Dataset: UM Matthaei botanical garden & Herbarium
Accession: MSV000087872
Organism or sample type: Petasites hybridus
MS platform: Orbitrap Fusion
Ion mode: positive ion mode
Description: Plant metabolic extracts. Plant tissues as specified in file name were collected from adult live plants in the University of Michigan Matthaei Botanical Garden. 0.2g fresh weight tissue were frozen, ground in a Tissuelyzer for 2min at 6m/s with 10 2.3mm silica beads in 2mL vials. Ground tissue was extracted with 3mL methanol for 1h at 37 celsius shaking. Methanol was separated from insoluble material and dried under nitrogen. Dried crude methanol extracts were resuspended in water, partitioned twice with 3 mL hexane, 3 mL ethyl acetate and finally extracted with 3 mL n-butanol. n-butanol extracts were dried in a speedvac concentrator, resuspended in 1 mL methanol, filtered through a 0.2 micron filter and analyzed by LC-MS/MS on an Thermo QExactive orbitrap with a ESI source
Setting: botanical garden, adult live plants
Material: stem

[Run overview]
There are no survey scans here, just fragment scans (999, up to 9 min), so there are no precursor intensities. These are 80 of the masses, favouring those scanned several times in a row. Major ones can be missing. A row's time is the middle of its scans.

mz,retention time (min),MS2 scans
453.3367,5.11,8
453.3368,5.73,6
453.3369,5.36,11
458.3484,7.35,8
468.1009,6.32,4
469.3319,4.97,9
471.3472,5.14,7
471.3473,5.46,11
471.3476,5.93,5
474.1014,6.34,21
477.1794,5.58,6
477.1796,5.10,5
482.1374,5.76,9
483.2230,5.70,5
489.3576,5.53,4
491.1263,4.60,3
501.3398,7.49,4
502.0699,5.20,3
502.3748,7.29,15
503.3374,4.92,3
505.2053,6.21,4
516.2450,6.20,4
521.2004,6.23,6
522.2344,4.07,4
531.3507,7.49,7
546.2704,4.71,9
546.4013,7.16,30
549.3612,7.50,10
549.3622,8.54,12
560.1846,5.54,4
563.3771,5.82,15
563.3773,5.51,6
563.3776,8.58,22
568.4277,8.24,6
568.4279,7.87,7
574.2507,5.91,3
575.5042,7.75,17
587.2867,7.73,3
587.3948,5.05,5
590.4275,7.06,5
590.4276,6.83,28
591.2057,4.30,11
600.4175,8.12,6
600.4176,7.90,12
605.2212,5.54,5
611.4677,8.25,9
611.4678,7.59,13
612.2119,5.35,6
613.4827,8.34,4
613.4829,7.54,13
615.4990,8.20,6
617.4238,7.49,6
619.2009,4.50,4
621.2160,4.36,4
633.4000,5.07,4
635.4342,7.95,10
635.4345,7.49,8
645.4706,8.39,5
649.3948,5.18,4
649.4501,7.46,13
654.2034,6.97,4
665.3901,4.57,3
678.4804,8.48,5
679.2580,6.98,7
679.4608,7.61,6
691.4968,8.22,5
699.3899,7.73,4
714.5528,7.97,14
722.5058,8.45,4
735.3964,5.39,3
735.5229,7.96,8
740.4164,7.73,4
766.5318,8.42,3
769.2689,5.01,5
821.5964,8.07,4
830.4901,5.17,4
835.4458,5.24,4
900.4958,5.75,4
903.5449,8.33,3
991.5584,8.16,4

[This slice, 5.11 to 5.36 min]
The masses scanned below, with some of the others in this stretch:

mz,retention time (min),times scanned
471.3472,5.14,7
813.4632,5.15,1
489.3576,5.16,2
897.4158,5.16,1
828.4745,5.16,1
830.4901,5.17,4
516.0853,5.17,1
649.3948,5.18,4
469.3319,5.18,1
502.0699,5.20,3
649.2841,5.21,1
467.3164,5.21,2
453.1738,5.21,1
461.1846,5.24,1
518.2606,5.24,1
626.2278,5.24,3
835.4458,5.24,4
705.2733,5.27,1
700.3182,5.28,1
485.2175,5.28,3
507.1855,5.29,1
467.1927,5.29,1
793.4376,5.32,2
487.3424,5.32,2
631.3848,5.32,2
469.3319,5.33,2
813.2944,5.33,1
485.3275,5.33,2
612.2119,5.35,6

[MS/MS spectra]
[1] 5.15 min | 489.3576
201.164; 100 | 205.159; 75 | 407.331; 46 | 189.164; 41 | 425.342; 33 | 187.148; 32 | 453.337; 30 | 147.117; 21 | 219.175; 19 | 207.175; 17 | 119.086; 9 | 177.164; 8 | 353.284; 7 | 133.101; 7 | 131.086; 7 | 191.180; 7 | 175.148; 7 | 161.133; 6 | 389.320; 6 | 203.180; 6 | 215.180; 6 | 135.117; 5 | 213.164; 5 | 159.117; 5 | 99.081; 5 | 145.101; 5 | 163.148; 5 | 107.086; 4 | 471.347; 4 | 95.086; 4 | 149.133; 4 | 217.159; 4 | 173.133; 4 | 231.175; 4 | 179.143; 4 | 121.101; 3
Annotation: C30H48O5, [M+H]+: euscaphic acid or an isomer (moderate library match). CC1CCC2(C(=O)O)CCC3(C)C(=CCC4C5(C)CC(O)C(O)C(C)(C)C5CCC43C)C2C1(C)O The spectrum does not separate it from uncaric acid (CC1CCC2(C(=O)O)CCC3(C)C(=CCC4C5(C)CCC(O)C(C)(C)C5C(O)CC43C)C2C1(C)O).
Fragment ions: m/z 107.086 C8H11+; m/z 119.086 C9H11+; m/z 121.101 C9H13+; m/z 131.086 C10H11+; m/z 133.101 C10H13+; m/z 135.117 C10H15+; m/z 145.101 C11H13+; m/z 147.117 C11H15+; m/z 149.133 C11H17+; m/z 159.117 C12H15+; m/z 161.133 C12H17+; m/z 173.133 C13H17+; m/z 175.148 C13H19+; m/z 177.164 C13H21+; m/z 187.148 C14H19+; m/z 189.164 C14H21+; m/z 191.180 C14H23+; m/z 201.164 C15H21+; m/z 205.159 C14H21O+; m/z 207.175 C14H23O+; m/z 213.164 C16H21+; m/z 219.175 C15H23O+; m/z 407.331 C29H43O+; m/z 425.342 C29H45O2+ (CH2O2 + H2O lost); m/z 453.337 C30H45O3+ (2 H2O lost)

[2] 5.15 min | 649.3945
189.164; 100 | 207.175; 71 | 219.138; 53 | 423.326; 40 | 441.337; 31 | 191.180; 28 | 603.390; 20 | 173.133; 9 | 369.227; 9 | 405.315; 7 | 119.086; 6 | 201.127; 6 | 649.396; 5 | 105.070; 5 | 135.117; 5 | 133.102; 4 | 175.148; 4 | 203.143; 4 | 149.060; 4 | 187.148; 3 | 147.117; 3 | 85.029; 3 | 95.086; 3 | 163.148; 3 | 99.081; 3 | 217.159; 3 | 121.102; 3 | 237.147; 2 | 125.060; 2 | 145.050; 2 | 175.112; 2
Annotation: Ion C36H57O10+, likely [M+H]+ of C36H56O10; structure open. Estimated probability 0.94.
Fragment ions: m/z 105.070 C8H9+; m/z 119.086 C9H11+; m/z 133.102 C10H13+; m/z 135.117 C10H15+; m/z 173.133 C13H17+; m/z 189.164 C14H21+; m/z 191.180 C14H23+; m/z 201.127 C14H17O+; m/z 207.175 C14H23O+; m/z 219.138 C14H19O2+; m/z 369.227 C20H33O6+; m/z 405.315 C29H41O+; m/z 423.326 C29H43O2+; m/z 441.337 C29H45O3+; m/z 603.390 C35H55O8+ (CH2O2 lost); m/z 649.396 C36H57O10+ precursor

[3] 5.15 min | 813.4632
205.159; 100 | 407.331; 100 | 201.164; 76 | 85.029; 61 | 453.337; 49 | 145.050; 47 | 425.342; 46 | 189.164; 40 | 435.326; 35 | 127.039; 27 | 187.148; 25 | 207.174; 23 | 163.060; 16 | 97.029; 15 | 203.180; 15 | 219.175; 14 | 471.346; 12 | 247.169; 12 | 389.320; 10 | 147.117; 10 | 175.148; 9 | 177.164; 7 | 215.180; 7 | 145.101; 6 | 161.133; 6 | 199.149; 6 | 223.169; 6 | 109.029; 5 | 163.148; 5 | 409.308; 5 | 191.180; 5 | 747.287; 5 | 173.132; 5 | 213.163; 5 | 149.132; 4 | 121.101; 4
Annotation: Tentatively CC1(C)CCC2(C(=O)OC3OC(COC4OC(CO)C(O)C(O)C4O)C(O)C(O)C3O)CCC3(C)C(=CCC4C5(C)CC(O)C(O)C(C)(C)C5CCC43C)C2C1O or a related isomer (C42H68O15, [M+H]+). Estimated probability 0.52. Likely class: Prenol lipids.
Fragment ions: m/z 85.029 C4H5O2+; m/z 97.029 C5H5O2+; m/z 109.029 C6H5O2+; m/z 121.101 C9H13+; m/z 127.039 C6H7O3+; m/z 145.050 C6H9O4+; m/z 145.101 C11H13+; m/z 147.117 C11H15+; m/z 149.132 C11H17+; m/z 161.133 C12H17+; m/z 163.060 C6H11O5+; m/z 163.148 C12H19+; m/z 173.132 C13H17+; m/z 175.148 C13H19+; m/z 177.164 C13H21+; m/z 187.148 C14H19+; m/z 189.164 C14H21+; m/z 191.180 C14H23+; m/z 199.149 C15H19+; m/z 201.164 C15H21+; m/z 203.180 C15H23+; m/z 205.159 C14H21O+; m/z 207.174 C14H23O+; m/z 213.163 C16H21+; m/z 215.180 C16H23+; m/z 219.175 C15H23O+; m/z 223.169 C14H23O2+; m/z 247.169 C16H23O2+; m/z 389.320 C29H41+; m/z 407.331 C29H43O+; m/z 425.342 C29H45O2+; m/z 435.326 C30H43O2+; m/z 453.337 C30H45O3+; m/z 471.346 C30H47O4+

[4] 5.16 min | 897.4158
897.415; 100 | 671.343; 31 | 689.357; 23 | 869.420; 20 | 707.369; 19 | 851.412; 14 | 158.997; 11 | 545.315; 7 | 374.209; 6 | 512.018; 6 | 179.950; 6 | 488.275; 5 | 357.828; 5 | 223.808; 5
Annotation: Mass differences fit CO to 869.420, CH2O2 to 851.412.

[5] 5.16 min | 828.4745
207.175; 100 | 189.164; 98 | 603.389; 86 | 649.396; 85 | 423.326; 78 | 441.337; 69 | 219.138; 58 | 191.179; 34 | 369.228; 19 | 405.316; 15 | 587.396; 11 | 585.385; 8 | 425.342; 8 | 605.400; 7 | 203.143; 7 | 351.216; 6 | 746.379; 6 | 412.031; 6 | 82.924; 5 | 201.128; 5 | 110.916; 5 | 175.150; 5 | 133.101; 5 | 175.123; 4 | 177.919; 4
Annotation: Tentatively Dianoside A, CC1(C)CCC2(C(=O)OC3OC(CO)C(O)C(O)C3O)CCC3(C)C(=CCC4C5(C)CCC(OC6OC(CO)C(O)C(O)C6O)C(C)(C(=O)O)C5CCC43C)C2C1 or a related isomer (C42H66O15, [M+NH4]+). Estimated probability 0.51.
Candidates for C42H66O15 [M+NH4]+, with the chance of each: 0.21 Dianoside A, CC1(C)CCC2(C(=O)OC3OC(CO)C(O)C(O)C3O)CCC3(C)C(=CCC4C5(C)CCC(OC6OC(CO)C(O)C(O)C6O)C(C)(C(=O)O)C5CCC43C)C2C1; 0.08 CC1CCC2(C(=O)OC3OC(CO)C(O)C(O)C3O)CCC3(C(=O)O)C(=CCC4C5(C)CCC(OC6OC(CO)C(O)C(O)C6O)C(C)(C)C5CCC43C)C2C1C; 0.04 CC1(C)CCC2(C(=O)O)CCC3(C(=O)OC4OC(CO)C(O)C(O)C4O)C(=CCC4C5(C)CCC(OC6OC(CO)C(O)C(O)C6O)C(C)(C)C5CCC43C)C2C1; 0.67 not listed
Fragment ions: m/z 133.101 C10H13+; m/z 189.164 C14H21+; m/z 191.179 C14H23+; m/z 201.128 C14H17O+; m/z 203.143 C14H19O+; m/z 207.175 C14H23O+; m/z 219.138 C14H19O2+; m/z 351.216 C20H31O5+; m/z 369.228 C20H33O6+; m/z 405.316 C29H41O+; m/z 423.326 C29H43O2+; m/z 425.342 C29H45O2+; m/z 441.337 C29H45O3+; m/z 585.385 C28H57O12+; m/z 587.396 C35H55O7+; m/z 603.389 C35H55O8+; m/z 649.396 C36H57O10+

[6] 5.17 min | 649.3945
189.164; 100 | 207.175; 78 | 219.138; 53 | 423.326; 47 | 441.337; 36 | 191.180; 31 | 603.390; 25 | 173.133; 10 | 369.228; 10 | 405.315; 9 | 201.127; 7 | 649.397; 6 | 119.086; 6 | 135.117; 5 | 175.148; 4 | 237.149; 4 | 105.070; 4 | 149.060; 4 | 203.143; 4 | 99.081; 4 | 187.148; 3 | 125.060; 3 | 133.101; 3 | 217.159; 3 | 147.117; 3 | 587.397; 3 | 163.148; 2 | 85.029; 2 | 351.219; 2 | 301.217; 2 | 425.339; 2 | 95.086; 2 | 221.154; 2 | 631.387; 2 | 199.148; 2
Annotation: Ion formula C36H57O10+; adduct and structure open. Estimated probability 0.99.
Fragment ions: m/z 105.070 C8H9+; m/z 119.086 C9H11+; m/z 135.117 C10H15+; m/z 173.133 C13H17+; m/z 175.148 C13H19+; m/z 189.164 C14H21+; m/z 191.180 C14H23+; m/z 201.127 C14H17O+; m/z 207.175 C14H23O+; m/z 219.138 C14H19O2+; m/z 237.149 C14H21O3+; m/z 369.228 C20H33O6+; m/z 405.315 C29H41O+; m/z 423.326 C29H43O2+; m/z 441.337 C29H45O3+; m/z 603.390 C35H55O8+ (CH2O2 lost); m/z 649.397 C36H57O10+ precursor

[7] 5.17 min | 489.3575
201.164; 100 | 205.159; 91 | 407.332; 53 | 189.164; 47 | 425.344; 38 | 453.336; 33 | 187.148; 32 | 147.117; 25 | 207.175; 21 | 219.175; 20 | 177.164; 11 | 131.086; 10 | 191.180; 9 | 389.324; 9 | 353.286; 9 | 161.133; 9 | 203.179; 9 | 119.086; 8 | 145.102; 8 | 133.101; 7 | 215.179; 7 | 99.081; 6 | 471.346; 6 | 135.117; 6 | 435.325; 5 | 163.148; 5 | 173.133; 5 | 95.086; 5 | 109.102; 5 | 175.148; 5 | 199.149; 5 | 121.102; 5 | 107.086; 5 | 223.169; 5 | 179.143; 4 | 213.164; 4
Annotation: euscaphic acid, CC1CCC2(C(=O)O)CCC3(C)C(=CCC4C5(C)CC(O)C(O)C(C)(C)C5CCC43C)C2C1(C)O or a close isomer (C30H48O5, [M+H]+). Estimated probability 0.91.
Candidates for C30H48O5 [M+H]+, with the chance of each: 0.24 euscaphic acid, CC1CCC2(C(=O)O)CCC3(C)C(=CCC4C5(C)CC(O)C(O)C(C)(C)C5CCC43C)C2C1(C)O; 0.07 arjunic acid, CC1(C)CCC2(C(=O)O)CCC3(C)C(=CCC4C5(C)CC(O)C(O)C(C)(C)C5CCC43C)C2C1O; 0.04 CC(C(=O)O)C1(O)CCC2C3=CCC4C5(C)CC(O)C(O)C(C)(C)C5CCC4(C)C3(C)CCC21C; 0.04 CC1(C)CCC2(C(=O)O)CCC3(C)C(=CCC4C5(C)CC(O)C(O)C(C)(C)C5CCC43C)C2(O)C1; 0.61 not listed
Fragment ions: m/z 95.086 C7H11+; m/z 99.081 C6H11O+; m/z 107.086 C8H11+; m/z 109.102 C8H13+; m/z 119.086 C9H11+; m/z 121.102 C9H13+; m/z 131.086 C10H11+; m/z 133.101 C10H13+; m/z 135.117 C10H15+; m/z 145.102 C11H13+; m/z 147.117 C11H15+; m/z 161.133 C12H17+; m/z 163.148 C12H19+; m/z 173.133 C13H17+; m/z 175.148 C13H19+; m/z 177.164 C13H21+; m/z 179.143 C12H19O+; m/z 187.148 C14H19+; m/z 189.164 C14H21+; m/z 191.180 C14H23+; m/z 199.149 C15H19+; m/z 201.164 C15H21+; m/z 203.179 C15H23+; m/z 205.159 C14H21O+; m/z 207.175 C14H23O+; m/z 213.164 C16H21+; m/z 215.179 C16H23+; m/z 219.175 C15H23O+; m/z 223.169 C14H23O2+; m/z 407.332 C29H43O+; m/z 425.344 C29H45O2+ (CH2O2 + H2O lost); m/z 435.325 C30H43O2+ (3 H2O lost); m/z 453.336 C30H45O3+ (2 H2O lost); m/z 471.346 C30H47O4+ (H2O lost)

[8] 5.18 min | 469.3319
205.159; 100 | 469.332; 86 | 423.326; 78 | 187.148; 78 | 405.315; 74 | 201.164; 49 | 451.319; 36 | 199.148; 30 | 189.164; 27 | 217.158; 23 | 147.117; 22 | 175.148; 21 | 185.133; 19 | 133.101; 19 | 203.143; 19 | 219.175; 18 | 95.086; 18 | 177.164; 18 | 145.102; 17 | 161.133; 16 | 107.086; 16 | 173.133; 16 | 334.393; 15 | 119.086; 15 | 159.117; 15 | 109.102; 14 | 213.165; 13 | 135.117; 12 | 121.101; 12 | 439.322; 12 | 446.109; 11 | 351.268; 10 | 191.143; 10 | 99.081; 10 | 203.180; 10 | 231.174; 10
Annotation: Ion formula C30H45O4+; adduct and structure open. Possibly formed in the source. Estimated probability 1.00.
Fragment ions: m/z 95.086 C7H11+; m/z 99.081 C6H11O+; m/z 107.086 C8H11+; m/z 109.102 C8H13+; m/z 119.086 C9H11+; m/z 121.101 C9H13+; m/z 133.101 C10H13+; m/z 135.117 C10H15+; m/z 145.102 C11H13+; m/z 147.117 C11H15+; m/z 159.117 C12H15+; m/z 161.133 C12H17+; m/z 173.133 C13H17+; m/z 175.148 C13H19+; m/z 177.164 C13H21+; m/z 185.133 C14H17+; m/z 187.148 C14H19+; m/z 189.164 C14H21+; m/z 191.143 C13H19O+; m/z 199.148 C15H19+; m/z 201.164 C15H21+; m/z 203.143 C14H19O+; m/z 203.180 C15H23+; m/z 205.159 C14H21O+; m/z 213.165 C16H21+; m/z 217.158 C15H21O+; m/z 219.175 C15H23O+; m/z 231.174 C16H23O+; m/z 351.268 C25H35O+; m/z 405.315 C29H41O+ (CH2O2 + H2O lost); m/z 423.326 C29H43O2+ (CH2O2 lost); m/z 439.322 C29H43O3+ (CH2O lost); m/z 451.319 C30H43O3+ (H2O lost); m/z 469.332 C30H45O4+ precursor

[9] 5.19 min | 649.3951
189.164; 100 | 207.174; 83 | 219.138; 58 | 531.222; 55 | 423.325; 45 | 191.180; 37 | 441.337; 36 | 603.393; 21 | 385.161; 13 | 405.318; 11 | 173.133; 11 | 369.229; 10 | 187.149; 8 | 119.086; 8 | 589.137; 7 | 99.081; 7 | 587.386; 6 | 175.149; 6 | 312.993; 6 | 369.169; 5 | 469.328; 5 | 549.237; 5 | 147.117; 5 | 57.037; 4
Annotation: Ion C36H57O10+, likely [M+H]+ of C36H56O10; structure open. Estimated probability 0.91.
Fragment ions: m/z 99.081 C6H11O+; m/z 119.086 C9H11+; m/z 147.117 C11H15+; m/z 173.133 C13H17+; m/z 175.149 C13H19+; m/z 187.149 C14H19+; m/z 189.164 C14H21+; m/z 191.180 C14H23+; m/z 207.174 C14H23O+; m/z 219.138 C14H19O2+; m/z 369.229 C20H33O6+; m/z 423.325 C29H43O2+; m/z 441.337 C29H45O3+

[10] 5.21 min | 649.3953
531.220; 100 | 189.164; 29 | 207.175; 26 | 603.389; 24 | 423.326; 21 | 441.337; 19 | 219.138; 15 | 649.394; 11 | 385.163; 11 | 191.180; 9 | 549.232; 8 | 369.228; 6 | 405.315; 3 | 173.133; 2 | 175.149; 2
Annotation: Ion C36H57O10+, likely [M+H]+ of C36H56O10; structure open. Estimated probability 0.85.
Fragment ions: m/z 189.164 C14H21+; m/z 191.180 C14H23+; m/z 207.175 C14H23O+; m/z 219.138 C14H19O2+; m/z 369.228 C20H33O6+; m/z 423.326 C29H43O2+; m/z 441.337 C29H45O3+; m/z 603.389 C35H55O8+ (CH2O2 lost); m/z 649.394 C36H57O10+ precursor

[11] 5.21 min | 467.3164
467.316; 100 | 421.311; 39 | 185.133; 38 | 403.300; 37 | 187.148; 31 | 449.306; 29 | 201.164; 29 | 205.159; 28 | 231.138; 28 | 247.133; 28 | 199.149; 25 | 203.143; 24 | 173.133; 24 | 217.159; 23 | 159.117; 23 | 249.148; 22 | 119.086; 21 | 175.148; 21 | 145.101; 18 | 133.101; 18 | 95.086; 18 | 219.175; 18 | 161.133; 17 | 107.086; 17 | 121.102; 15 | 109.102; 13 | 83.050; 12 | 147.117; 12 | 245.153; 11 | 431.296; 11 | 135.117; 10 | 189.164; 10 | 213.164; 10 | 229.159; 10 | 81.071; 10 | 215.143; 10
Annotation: Ion formula C30H43O4+; adduct and structure open. Estimated probability 0.99.
Fragment ions: m/z 81.071 C6H9+; m/z 83.050 C5H7O+; m/z 95.086 C7H11+; m/z 107.086 C8H11+; m/z 109.102 C8H13+; m/z 119.086 C9H11+; m/z 121.102 C9H13+; m/z 133.101 C10H13+; m/z 135.117 C10H15+; m/z 145.101 C11H13+; m/z 147.117 C11H15+; m/z 159.117 C12H15+; m/z 161.133 C12H17+; m/z 173.133 C13H17+; m/z 175.148 C13H19+; m/z 185.133 C14H17+; m/z 187.148 C14H19+; m/z 189.164 C14H21+; m/z 199.149 C15H19+; m/z 201.164 C15H21+; m/z 203.143 C14H19O+; m/z 205.159 C14H21O+; m/z 213.164 C16H21+; m/z 215.143 C15H19O+; m/z 217.159 C15H21O+; m/z 219.175 C15H23O+; m/z 229.159 C16H21O+; m/z 231.138 C15H19O2+; m/z 245.153 C16H21O2+; m/z 247.133 C15H19O3+; m/z 249.148 C15H21O3+; m/z 403.300 C29H39O+ (CH2O2 + H2O lost); m/z 421.311 C29H41O2+ (CH2O2 lost); m/z 431.296 C30H39O2+ (2 H2O lost); m/z 449.306 C30H41O3+ (H2O lost); m/z 467.316 C30H43O4+ precursor

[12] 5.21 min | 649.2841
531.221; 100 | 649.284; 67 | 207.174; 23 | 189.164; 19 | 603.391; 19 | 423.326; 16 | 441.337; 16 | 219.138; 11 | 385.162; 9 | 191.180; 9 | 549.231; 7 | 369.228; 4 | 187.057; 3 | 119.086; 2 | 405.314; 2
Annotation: Ion C31H46NaO13+, likely [M+Na]+ of C31H46O13; structure open. This scan alone may not settle the call. Estimated probability 0.86.
Fragment ions: m/z 189.164 C14H21+; m/z 191.180 C14H23+; m/z 207.174 C14H23O+; m/z 219.138 C14H19O2+; m/z 385.162 C20H26NaO6+; m/z 649.284 C31H46NaO13+ precursor

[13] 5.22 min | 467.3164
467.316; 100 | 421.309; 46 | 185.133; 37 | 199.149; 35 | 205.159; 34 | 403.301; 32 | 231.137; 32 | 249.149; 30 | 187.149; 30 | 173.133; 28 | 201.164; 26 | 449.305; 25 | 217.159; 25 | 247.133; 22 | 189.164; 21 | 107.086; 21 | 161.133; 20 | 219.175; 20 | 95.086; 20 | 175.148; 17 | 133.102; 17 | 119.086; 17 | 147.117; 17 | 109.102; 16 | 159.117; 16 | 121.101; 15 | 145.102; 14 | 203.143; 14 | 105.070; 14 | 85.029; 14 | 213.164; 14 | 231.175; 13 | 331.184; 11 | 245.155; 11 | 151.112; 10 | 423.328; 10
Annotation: Ion formula C30H43O4+; adduct and structure open. Estimated probability 0.99.
Fragment ions: m/z 85.029 C4H5O2+; m/z 95.086 C7H11+; m/z 105.070 C8H9+; m/z 107.086 C8H11+; m/z 109.102 C8H13+; m/z 119.086 C9H11+; m/z 121.101 C9H13+; m/z 133.102 C10H13+; m/z 145.102 C11H13+; m/z 147.117 C11H15+; m/z 151.112 C10H15O+; m/z 159.117 C12H15+; m/z 161.133 C12H17+; m/z 173.133 C13H17+; m/z 175.148 C13H19+; m/z 185.133 C14H17+; m/z 187.149 C14H19+; m/z 189.164 C14H21+; m/z 199.149 C15H19+; m/z 201.164 C15H21+; m/z 203.143 C14H19O+; m/z 205.159 C14H21O+; m/z 213.164 C16H21+; m/z 217.159 C15H21O+; m/z 219.175 C15H23O+; m/z 231.137 C15H19O2+; m/z 231.175 C16H23O+; m/z 245.155 C16H21O2+; m/z 247.133 C15H19O3+; m/z 249.149 C15H21O3+; m/z 403.301 C29H39O+ (CH2O2 + H2O lost); m/z 421.309 C29H41O2+ (CH2O2 lost); m/z 423.328 C29H43O2+ (CO2 lost); m/z 449.305 C30H41O3+ (H2O lost); m/z 467.316 C30H43O4+ precursor

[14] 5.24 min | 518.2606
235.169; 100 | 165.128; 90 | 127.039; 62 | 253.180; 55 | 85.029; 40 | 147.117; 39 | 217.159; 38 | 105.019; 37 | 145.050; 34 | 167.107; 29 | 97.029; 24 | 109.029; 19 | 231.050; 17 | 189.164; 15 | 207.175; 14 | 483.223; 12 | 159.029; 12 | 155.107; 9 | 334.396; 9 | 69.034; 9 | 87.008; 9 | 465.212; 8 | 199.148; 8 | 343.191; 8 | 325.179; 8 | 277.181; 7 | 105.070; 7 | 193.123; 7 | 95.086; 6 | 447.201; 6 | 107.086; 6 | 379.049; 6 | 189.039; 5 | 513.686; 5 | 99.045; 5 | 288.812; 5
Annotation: Ion C24H40NO11+, likely [M+NH4]+ of C24H36O11; structure open. Estimated probability 0.98.
Fragment ions: m/z 69.034 C4H5O+; m/z 85.029 C4H5O2+; m/z 87.008 C3H3O3+; m/z 95.086 C7H11+; m/z 97.029 C5H5O2+; m/z 99.045 C5H7O2+; m/z 105.019 C3H5O4+; m/z 105.070 C8H9+; m/z 107.086 C8H11+; m/z 109.029 C6H5O2+; m/z 127.039 C6H7O3+; m/z 145.050 C6H9O4+; m/z 147.117 C11H15+; m/z 155.107 C9H15O2+; m/z 159.029 C6H7O5+; m/z 165.128 C11H17O+; m/z 167.107 C10H15O2+; m/z 189.039 C7H9O6+; m/z 189.164 C14H21+; m/z 193.123 C12H17O2+; m/z 199.148 C15H19+; m/z 207.175 C14H23O+; m/z 217.159 C15H21O+; m/z 231.050 C9H11O7+; m/z 235.169 C15H23O2+; m/z 253.180 C15H25O3+; m/z 277.181 C17H25O3+; m/z 325.179 C21H25O3+; m/z 343.191 C21H27O4+; m/z 447.201 C24H31O8+; m/z 465.212 C24H33O9+ (2 H2O + NH3 lost); m/z 483.223 C24H35O10+ (H2O + NH3 lost)

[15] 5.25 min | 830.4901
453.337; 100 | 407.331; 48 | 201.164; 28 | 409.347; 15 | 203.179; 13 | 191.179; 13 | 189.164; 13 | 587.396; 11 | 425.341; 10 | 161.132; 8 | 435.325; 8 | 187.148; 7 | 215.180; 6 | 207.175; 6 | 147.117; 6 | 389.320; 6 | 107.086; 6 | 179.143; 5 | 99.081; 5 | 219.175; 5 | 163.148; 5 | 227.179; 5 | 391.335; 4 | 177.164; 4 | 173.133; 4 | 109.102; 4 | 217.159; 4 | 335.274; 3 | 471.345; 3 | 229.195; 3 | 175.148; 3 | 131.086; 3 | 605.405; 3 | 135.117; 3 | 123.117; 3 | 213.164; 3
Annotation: Appears at about the same time as scan 3, and together they fit one molecule, C42H68O15, as [M+H]+ there and [M+NH4]+ here. So this ion is probably C42H72NO15+.
Fragment ions: m/z 99.081 C6H11O+; m/z 107.086 C8H11+; m/z 147.117 C11H15+; m/z 161.132 C12H17+; m/z 163.148 C12H19+; m/z 173.133 C13H17+; m/z 177.164 C13H21+; m/z 179.143 C12H19O+; m/z 187.148 C14H19+; m/z 189.164 C14H21+; m/z 191.179 C14H23+; m/z 201.164 C15H21+; m/z 203.179 C15H23+; m/z 207.175 C14H23O+; m/z 215.180 C16H23+; m/z 219.175 C15H23O+; m/z 227.179 C17H23+; m/z 389.320 C29H41+; m/z 391.335 C29H43+; m/z 407.331 C29H43O+; m/z 409.347 C29H45O+; m/z 425.341 C29H45O2+; m/z 435.325 C30H43O2+; m/z 453.337 C30H45O3+; m/z 587.396 C35H55O7+

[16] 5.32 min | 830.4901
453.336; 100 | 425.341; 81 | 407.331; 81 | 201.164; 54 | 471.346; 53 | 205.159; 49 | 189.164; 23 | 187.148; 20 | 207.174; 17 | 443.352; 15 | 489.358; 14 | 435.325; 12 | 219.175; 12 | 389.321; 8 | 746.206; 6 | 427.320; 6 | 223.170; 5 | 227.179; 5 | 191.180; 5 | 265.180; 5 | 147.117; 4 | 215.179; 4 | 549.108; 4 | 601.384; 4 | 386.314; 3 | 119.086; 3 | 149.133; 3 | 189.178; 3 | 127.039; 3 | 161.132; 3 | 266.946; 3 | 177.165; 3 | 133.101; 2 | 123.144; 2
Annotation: Elutes with scan 3, and together they fit one molecule, C42H68O15, as [M+H]+ there and [M+NH4]+ here. The ion is then C42H72NO15+.
Candidates for C42H68O15 [M+NH4]+, with the chance of each: 0.09 CC1(C)CCC2(C(=O)OC3OC(CO)C(O)C(O)C3OC3OC(CO)C(O)C(O)C3O)CCC3(C)C(=CCC4C5(C)CC(O)C(O)C(C)(C)C5CCC43C)C2C1O; 0.05 CC1CCC2(C(=O)OC3OC(COC4OC(CO)C(O)C(O)C4O)C(O)C(O)C3O)CCC3(C)C(=CCC4C5(C)CC(O)C(O)C(C)(C)C5CCC43C)C2C1(C)O (in silico); 0.86 not listed
Fragment ions: m/z 147.117 C11H15+; m/z 187.148 C14H19+; m/z 189.164 C14H21+; m/z 191.180 C14H23+; m/z 201.164 C15H21+; m/z 205.159 C14H21O+; m/z 207.174 C14H23O+; m/z 215.179 C16H23+; m/z 219.175 C15H23O+; m/z 223.170 C14H23O2+; m/z 227.179 C17H23+; m/z 265.180 C16H25O3+; m/z 389.321 C29H41+; m/z 407.331 C29H43O+; m/z 425.341 C29H45O2+; m/z 427.320 C28H43O3+; m/z 435.325 C30H43O2+; m/z 443.352 C29H47O3+; m/z 453.336 C30H45O3+; m/z 471.346 C30H47O4+; m/z 489.358 C30H49O5+

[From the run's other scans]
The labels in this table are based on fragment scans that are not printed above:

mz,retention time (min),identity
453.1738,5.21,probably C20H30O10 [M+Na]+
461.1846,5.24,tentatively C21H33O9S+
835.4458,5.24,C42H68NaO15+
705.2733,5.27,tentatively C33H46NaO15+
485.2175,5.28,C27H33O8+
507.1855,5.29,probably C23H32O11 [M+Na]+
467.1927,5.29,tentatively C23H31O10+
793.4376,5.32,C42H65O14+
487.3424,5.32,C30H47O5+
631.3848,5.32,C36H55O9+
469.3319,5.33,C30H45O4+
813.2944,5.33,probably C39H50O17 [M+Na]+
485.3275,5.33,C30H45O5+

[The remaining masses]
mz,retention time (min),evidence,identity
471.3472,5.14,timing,probably [M+H-H2O]+ of the molecule that gives 489.3576 (euscaphic acid or an isomer)
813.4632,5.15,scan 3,"tentatively CC1(C)CCC2(C(=O)OC3OC(COC4OC(CO)C(O)C(O)C4O)C(O)C(O)C3O)CCC3(C)C(=CCC4C5(C)CC(O)C(O)C(C)(C)C5CCC43C)C2C1O or an isomer, C42H68O15 [M+H]+"
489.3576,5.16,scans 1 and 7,"euscaphic acid or an isomer, C30H48O5 [M+H]+"
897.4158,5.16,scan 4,unknown
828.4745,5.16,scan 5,"tentatively Dianoside A or an isomer, C42H66O15 [M+NH4]+"
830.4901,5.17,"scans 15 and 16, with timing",probably [M+NH4]+ of the molecule that gives 813.4632 (C42H68O15)
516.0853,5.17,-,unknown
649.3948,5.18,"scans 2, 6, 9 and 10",probably C36H56O10 [M+H]+
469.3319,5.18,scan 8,C30H45O4+
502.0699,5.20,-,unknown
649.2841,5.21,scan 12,probably C31H46O13 [M+Na]+
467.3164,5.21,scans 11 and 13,C30H43O4+
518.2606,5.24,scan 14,probably C24H36O11 [M+NH4]+
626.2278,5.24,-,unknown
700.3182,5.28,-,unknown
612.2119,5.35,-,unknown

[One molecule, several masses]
- At 5.15 min, 2 masses probably come from one molecule, tentatively CC1(C)CCC2(C(=O)OC3OC(COC4OC(CO)C(O)C(O)C4O)C(O)C(O)C3O)CCC3(C)C(=CCC4C5(C)CC(O)C(O)C(C)(C)C5CCC43C)C2C1O or an isomer (C42H68O15): 813.4632 [M+H]+ and 830.4901 [M+NH4]+.
- At 5.16 min, 2 masses probably come from one molecule, euscaphic acid or an isomer (C30H48O5): 489.3576 [M+H]+ and 471.3472 [M+H-H2O]+.